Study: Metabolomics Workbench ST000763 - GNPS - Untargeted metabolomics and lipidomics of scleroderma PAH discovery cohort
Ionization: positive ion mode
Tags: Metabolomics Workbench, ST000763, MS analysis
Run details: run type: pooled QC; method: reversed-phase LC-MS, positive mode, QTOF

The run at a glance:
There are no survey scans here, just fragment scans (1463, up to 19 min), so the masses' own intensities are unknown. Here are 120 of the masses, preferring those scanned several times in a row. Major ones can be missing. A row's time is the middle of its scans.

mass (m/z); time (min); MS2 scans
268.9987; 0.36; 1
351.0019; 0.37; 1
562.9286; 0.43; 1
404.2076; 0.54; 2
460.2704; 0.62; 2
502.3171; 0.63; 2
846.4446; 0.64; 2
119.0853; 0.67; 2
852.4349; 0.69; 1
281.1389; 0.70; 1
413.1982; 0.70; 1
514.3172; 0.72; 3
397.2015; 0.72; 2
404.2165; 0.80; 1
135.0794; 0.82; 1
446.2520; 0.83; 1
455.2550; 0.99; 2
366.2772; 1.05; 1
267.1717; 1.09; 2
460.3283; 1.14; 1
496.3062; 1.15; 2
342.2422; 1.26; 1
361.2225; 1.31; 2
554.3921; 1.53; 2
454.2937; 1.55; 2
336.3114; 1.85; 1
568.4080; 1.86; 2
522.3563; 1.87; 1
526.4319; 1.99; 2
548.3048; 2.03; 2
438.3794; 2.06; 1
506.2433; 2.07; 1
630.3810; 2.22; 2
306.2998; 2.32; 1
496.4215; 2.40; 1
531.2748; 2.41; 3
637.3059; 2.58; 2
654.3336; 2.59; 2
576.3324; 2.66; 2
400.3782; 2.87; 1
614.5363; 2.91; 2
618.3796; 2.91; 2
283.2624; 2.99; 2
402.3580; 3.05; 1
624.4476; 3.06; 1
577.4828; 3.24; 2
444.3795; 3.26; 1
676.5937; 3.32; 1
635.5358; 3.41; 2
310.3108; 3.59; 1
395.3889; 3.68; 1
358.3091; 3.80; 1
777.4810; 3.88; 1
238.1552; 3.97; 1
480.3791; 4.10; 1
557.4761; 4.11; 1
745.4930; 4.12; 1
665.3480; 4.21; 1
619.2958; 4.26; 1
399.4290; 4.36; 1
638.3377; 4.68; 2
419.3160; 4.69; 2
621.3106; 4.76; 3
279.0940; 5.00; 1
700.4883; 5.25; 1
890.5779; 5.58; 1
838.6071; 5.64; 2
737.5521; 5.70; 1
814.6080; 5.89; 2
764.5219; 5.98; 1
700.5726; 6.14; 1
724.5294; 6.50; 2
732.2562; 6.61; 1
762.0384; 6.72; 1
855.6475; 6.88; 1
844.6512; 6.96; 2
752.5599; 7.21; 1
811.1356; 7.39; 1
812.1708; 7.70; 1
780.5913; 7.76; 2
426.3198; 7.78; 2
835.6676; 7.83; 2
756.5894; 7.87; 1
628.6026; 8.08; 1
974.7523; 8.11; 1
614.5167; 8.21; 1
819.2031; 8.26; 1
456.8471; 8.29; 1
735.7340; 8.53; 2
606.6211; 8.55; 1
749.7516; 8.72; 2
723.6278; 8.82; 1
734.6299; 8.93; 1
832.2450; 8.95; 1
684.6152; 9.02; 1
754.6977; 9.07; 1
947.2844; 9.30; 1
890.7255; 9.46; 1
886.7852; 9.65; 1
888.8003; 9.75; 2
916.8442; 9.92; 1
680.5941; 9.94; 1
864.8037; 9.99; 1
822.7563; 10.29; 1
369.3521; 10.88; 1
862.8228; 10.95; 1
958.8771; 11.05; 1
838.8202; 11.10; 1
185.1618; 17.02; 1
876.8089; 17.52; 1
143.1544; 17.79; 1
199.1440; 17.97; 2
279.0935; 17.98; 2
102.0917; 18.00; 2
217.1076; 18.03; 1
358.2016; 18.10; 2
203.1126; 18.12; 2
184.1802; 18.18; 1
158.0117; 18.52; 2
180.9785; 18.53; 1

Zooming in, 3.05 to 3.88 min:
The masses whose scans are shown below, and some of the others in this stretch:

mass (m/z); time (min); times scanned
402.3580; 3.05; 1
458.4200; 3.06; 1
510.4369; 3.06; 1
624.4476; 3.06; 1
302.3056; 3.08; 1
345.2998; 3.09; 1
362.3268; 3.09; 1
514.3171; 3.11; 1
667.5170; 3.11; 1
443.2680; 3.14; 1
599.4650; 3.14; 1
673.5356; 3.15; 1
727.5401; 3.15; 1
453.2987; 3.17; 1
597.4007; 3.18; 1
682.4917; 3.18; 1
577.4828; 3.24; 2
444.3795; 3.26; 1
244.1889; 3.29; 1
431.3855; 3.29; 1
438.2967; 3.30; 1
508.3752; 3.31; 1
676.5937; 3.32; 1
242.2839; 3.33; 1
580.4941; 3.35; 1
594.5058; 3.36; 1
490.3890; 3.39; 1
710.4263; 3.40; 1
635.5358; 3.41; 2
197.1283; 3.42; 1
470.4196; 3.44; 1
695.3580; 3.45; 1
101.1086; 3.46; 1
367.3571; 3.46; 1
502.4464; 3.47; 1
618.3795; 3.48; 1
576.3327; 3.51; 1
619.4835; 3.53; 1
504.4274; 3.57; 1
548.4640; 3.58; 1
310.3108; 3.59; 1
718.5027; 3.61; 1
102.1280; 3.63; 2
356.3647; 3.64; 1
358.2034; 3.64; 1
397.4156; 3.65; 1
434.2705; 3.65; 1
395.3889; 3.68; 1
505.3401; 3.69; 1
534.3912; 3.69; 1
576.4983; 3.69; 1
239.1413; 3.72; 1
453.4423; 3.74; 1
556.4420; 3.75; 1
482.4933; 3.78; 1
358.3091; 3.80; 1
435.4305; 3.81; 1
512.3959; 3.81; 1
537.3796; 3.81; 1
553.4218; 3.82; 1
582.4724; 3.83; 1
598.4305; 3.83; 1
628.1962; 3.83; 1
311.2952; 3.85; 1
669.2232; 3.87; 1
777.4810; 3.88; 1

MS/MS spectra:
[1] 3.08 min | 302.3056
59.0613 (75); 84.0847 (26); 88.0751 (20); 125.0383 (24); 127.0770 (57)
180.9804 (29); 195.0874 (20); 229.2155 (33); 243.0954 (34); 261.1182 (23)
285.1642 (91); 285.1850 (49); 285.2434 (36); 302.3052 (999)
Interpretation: Tentative composition C18H40NO2+.

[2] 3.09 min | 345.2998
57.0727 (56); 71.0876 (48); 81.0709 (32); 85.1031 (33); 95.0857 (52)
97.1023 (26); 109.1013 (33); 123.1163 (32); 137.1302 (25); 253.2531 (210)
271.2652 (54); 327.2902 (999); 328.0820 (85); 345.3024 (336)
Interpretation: Tentatively the lipid MG 17:0 (C20H40O4, [M+H]+). (p = 0.62).
Peaks: 95.0857 = C7H11+; 253.2531 = C17H33O+ loss of C3H8O3; 271.2652 = C17H35O2+ loss of C3H6O2; 327.2902 = C20H39O3+ loss of H2O; 345.3024 = C20H41O4+ (precursor)

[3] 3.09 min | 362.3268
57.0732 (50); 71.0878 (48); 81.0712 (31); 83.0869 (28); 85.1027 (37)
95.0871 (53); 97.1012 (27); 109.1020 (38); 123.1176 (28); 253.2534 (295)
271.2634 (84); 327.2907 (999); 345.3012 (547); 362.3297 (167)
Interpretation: Appears at about the same time as scan 2, and the two masses fit one molecule, C20H40O4, as [M+H]+ there and [M+NH4]+ here. Probably MG 17:0, C20H40O4, as [M+NH4]+. (p = 0.83).
Peaks: 253.2534 = C17H33O+; 271.2634 = C17H35O2+ loss of C3H9NO2; 327.2907 = C20H39O3+ loss of H2O + NH3; 345.3012 = C20H41O4+ loss of NH3; 362.3297 = C20H44NO4+ (precursor)

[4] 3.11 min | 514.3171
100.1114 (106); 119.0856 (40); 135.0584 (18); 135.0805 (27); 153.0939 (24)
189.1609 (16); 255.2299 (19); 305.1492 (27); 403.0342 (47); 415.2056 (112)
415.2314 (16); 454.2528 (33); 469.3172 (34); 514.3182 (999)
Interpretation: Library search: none. Formula: undetermined. Small ions: 119.0856 C9H11+, 100.1114 C6H14N+.

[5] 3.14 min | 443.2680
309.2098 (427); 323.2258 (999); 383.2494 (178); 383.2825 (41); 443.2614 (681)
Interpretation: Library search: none. Ranked ion formulas (unconfirmed): C20H45O6P2+, score 0.10.

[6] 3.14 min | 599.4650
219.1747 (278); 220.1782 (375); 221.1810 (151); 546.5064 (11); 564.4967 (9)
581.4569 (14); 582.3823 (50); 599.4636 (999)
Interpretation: Tentative composition C36H64NaO5+. Another ion of the same compound would help confirm this.

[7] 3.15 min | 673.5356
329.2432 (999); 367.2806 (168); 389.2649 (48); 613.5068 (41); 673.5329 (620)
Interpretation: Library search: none. Ranked ion formulas (unconfirmed): C37H73N2O8+, score 0.15.

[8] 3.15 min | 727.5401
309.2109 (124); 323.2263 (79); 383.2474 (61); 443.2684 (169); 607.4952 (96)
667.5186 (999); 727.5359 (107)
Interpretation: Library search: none. Ranked ion formulas (unconfirmed): C40H76N2O7P+, score 0.39. Precursor loses C2H4O2 to 667.5186.

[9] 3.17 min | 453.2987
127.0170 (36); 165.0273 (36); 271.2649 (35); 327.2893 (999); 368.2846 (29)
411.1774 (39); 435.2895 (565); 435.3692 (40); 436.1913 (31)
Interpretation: Likely formula C22H45O7P ([M+H]+, ion C22H46O7P+). (p = 0.83).
Peaks: 327.2893 = C20H39O3+ loss of C2H7O4P; 435.2895 = C22H44O6P+ loss of H2O
Ranked candidates for C22H45O7P [M+H]+: CCCCCCCCCCCCCCCCC(=O)OCC(O)COP(=O)(OC)OC (in silico): 0.15; not listed: 0.85

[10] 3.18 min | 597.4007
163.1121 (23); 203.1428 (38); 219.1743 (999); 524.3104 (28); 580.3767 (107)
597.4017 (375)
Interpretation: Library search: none. Ranked ion formulas (unconfirmed): C34H53N4O5+, score 0.26. Precursor loses NH3 to 580.3767.

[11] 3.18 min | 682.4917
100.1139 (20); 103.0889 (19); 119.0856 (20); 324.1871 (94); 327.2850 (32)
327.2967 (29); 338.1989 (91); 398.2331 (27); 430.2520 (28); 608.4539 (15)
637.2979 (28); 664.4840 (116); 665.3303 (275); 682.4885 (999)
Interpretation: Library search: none. Formula: undetermined. Precursor loses H2O to 664.4840. Small ions: 119.0856 C9H11+.

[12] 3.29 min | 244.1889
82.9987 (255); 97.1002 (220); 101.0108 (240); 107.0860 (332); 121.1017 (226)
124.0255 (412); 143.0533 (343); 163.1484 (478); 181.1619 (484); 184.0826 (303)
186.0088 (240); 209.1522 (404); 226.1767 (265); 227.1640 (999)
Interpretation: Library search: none. Formula: undetermined. Precursor loses H2O + NH3 to 209.1522.

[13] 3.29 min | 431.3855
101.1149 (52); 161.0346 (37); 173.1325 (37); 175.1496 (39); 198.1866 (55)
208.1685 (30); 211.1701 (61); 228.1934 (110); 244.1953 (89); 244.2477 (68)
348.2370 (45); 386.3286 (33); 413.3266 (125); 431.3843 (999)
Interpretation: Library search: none. Formula: undetermined. Precursor loses C2H7N to 386.3286. Small ions: 173.1325 C13H17+.

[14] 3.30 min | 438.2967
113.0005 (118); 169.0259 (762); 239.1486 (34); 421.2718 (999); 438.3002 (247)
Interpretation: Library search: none. Ranked ion formulas (unconfirmed): C21H45NO6P+, score 0.43. Precursor loses NH3 to 421.2718.

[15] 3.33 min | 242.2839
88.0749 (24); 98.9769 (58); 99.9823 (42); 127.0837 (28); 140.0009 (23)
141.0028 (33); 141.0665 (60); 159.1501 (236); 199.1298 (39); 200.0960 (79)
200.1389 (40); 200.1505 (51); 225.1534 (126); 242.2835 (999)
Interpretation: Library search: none. Formula: undetermined.

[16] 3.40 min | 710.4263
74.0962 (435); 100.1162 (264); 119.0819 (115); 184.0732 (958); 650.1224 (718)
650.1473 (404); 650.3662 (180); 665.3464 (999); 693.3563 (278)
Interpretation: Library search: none. Formula: undetermined. Small ions: 119.0819 C4H11N2O2+, 74.0962 C4H12N+.

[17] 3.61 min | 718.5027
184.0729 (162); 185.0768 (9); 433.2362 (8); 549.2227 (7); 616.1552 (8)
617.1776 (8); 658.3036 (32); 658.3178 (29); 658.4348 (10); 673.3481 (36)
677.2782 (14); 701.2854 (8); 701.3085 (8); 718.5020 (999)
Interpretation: Likely formula C38H74NO10P ([M+H-H2O]+, ion C38H73NO9P+). (p = 0.73). Likely class: Glycerophospholipids.
Peaks: 184.0729 = C5H15NO4P+; 433.2362 = C21H38O7P+; 718.5020 = C38H73NO9P+ (precursor)

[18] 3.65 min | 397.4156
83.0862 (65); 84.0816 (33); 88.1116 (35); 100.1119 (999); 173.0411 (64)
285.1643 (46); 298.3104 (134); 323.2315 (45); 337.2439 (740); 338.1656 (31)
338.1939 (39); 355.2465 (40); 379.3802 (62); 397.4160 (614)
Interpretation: Ion formula C25H53N2O+; adduct and structure open. (p = 0.94).
Peaks: 83.0862 = C6H11+; 100.1119 = C6H14N+; 298.3104 = C19H40NO+ loss of C6H13N; 397.4160 = C25H53N2O+ (precursor)
Ranked candidates for C25H52N2O [M+H]+: CCCCCCCCCCCCCCCCCCC(=O)NCCCCCCN (in silico): 0.14; not listed: 0.86

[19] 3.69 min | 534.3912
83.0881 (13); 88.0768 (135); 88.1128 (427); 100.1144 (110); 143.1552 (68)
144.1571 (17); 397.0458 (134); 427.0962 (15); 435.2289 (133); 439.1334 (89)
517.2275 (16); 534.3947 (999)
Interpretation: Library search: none. Formula: undetermined. Small ions: 143.1552 C8H19N2+, 88.1128 C5H14N+.

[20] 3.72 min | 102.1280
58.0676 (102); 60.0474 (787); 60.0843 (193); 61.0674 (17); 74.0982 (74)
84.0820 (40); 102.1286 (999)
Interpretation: Tentative composition C6H16N+.

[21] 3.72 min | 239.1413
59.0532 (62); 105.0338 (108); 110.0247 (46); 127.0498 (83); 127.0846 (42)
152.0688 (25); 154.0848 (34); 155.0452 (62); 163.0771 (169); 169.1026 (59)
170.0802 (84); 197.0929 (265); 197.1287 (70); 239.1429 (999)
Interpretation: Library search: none. Formula: undetermined. Small ions: 110.0247 C5H4NO2+.

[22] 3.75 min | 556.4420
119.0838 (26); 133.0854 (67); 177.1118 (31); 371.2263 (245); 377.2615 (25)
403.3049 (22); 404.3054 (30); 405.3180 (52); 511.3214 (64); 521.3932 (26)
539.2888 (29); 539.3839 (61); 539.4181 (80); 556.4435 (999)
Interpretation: Likely formula C28H58O9 ([M+NH4]+, ion C28H62NO9+). (p = 0.91). Likely class: Organooxygen compounds.
Peaks: 133.0854 = C6H13O3+; 177.1118 = C8H17O4+; 371.2263 = C16H35O9+ loss of C12H27N; 539.4181 = C28H59O9+ loss of NH3; 556.4435 = C28H62NO9+ (precursor)
Ranked candidates for C28H58O9 [M+NH4]+: Octaethylene glycol monododecyl ether, CCCCCCCCCCCCOCCOCCOCCOCCOCCOCCOCCOCCO: 0.47; CCCCCCOCCOCCOCCOCCOCCOCCOCCOCCOCCCCCC: 0.04; not listed: 0.49

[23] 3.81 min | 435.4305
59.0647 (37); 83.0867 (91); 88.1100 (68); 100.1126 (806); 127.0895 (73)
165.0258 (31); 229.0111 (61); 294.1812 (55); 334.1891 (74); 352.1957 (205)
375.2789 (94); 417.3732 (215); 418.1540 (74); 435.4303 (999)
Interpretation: Tentative composition C28H55N2O+. This scan alone may not settle the call. (p = 0.71).
Peaks: 100.1126 = C6H14N+; 435.4303 = C28H55N2O+ (precursor)

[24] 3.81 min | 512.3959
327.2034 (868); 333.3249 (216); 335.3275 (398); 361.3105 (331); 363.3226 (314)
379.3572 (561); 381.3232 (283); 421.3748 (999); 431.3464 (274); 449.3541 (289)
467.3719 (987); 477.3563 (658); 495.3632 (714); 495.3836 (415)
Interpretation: Ion formula C29H54NO6+; adduct and structure open. This scan alone may not settle the call.

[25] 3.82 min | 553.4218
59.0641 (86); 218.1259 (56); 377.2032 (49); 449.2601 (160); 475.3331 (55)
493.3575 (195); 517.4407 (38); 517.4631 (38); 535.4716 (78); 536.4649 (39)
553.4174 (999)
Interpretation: Tentative composition C31H57N2O6+. Another ion of the same compound would help confirm this.

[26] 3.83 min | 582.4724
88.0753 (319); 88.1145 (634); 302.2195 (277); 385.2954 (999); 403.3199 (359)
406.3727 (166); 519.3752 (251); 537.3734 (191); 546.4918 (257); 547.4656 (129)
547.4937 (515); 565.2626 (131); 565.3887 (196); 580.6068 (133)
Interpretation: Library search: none. Formula: undetermined. Small ions: 88.0753 C4H10NO+.

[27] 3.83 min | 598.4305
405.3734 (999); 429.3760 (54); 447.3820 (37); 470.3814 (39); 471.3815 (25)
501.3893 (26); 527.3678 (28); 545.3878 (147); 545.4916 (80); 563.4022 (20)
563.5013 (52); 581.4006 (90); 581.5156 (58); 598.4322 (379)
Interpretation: Likely formula C33H56O8 ([M+NH4]+, ion C33H60NO8+). This scan alone may not settle the call. (p = 0.86).
Peaks: 405.3734 = C27H49O2+ loss of C6H11NO6; 598.4322 = C33H60NO8+ (precursor)
Ranked candidates for C33H56O8 [M+NH4]+: CCCCCCCCCCCCCCCCCCCCCc1cc(O)cc(OC2OC(C(=O)O)C(O)C(O)C2O)c1 (in silico): 0.17; not listed: 0.83

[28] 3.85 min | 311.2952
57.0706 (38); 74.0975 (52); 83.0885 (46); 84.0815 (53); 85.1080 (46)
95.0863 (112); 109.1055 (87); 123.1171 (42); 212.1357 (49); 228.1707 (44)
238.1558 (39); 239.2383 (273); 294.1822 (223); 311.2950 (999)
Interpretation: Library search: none. Formula: undetermined. Small ions: 123.1171 C9H15+, 95.0863 C7H11+, 84.0815 C5H10N+, 74.0975 C4H12N+, 57.0706 C4H9+. Commonly read as 84.0815 (lysine or pipecolate immonium), though other structures fit.

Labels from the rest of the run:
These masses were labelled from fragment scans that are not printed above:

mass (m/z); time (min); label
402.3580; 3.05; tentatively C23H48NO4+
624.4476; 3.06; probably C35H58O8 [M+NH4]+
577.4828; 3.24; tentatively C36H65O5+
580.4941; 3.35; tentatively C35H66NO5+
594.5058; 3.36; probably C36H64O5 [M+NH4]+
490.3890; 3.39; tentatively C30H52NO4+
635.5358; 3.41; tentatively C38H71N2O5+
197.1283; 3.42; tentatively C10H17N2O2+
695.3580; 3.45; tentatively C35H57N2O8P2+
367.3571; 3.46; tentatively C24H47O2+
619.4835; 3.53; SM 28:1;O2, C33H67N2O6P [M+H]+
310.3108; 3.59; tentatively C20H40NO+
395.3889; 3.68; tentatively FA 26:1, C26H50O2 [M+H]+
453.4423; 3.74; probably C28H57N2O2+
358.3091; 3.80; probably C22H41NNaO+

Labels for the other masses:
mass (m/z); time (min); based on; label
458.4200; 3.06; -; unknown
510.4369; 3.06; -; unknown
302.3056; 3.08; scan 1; tentatively C18H40NO2+
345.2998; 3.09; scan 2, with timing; probably [M+H]+ of the molecule that gives 362.3268 (likely MG 17:0)
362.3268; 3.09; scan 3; likely MG 17:0, C20H40O4 [M+NH4]+
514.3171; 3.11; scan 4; unknown
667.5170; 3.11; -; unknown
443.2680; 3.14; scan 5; unknown
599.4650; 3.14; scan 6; tentatively C36H64NaO5+
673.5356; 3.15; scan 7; unknown
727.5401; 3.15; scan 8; unknown
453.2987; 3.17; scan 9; probably C22H45O7P [M+H]+
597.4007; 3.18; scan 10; unknown
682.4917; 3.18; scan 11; unknown
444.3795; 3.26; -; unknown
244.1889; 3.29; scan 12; unknown
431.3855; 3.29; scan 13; unknown
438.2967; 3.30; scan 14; unknown
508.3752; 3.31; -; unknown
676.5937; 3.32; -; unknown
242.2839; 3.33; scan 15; unknown
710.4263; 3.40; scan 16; unknown
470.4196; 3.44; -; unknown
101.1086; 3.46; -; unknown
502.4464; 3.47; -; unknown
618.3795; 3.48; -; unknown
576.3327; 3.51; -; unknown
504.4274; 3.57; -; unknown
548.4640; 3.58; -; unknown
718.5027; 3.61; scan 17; probably C38H74NO10P [M+H-H2O]+
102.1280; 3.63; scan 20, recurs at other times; tentatively C6H16N+ (perhaps background, or a peak's tail)
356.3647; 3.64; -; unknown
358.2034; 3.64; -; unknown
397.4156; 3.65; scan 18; C25H53N2O+
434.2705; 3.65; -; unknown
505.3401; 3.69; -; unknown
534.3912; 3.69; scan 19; unknown
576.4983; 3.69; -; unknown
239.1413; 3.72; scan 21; unknown
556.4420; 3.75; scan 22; probably C28H58O9 [M+NH4]+
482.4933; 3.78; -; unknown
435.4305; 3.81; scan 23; tentatively C28H55N2O+
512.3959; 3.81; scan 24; probably C29H54NO6+
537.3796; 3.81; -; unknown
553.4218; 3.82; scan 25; tentatively C31H57N2O6+
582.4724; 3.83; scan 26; unknown
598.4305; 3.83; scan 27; probably C33H56O8 [M+NH4]+
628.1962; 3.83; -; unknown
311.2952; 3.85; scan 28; unknown
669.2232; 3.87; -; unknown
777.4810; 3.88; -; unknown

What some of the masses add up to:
- At 3.09 min, 2 masses probably come from one molecule, likely MG 17:0 (C20H40O4): 362.3268 [M+NH4]+ and 345.2998 [M+H]+.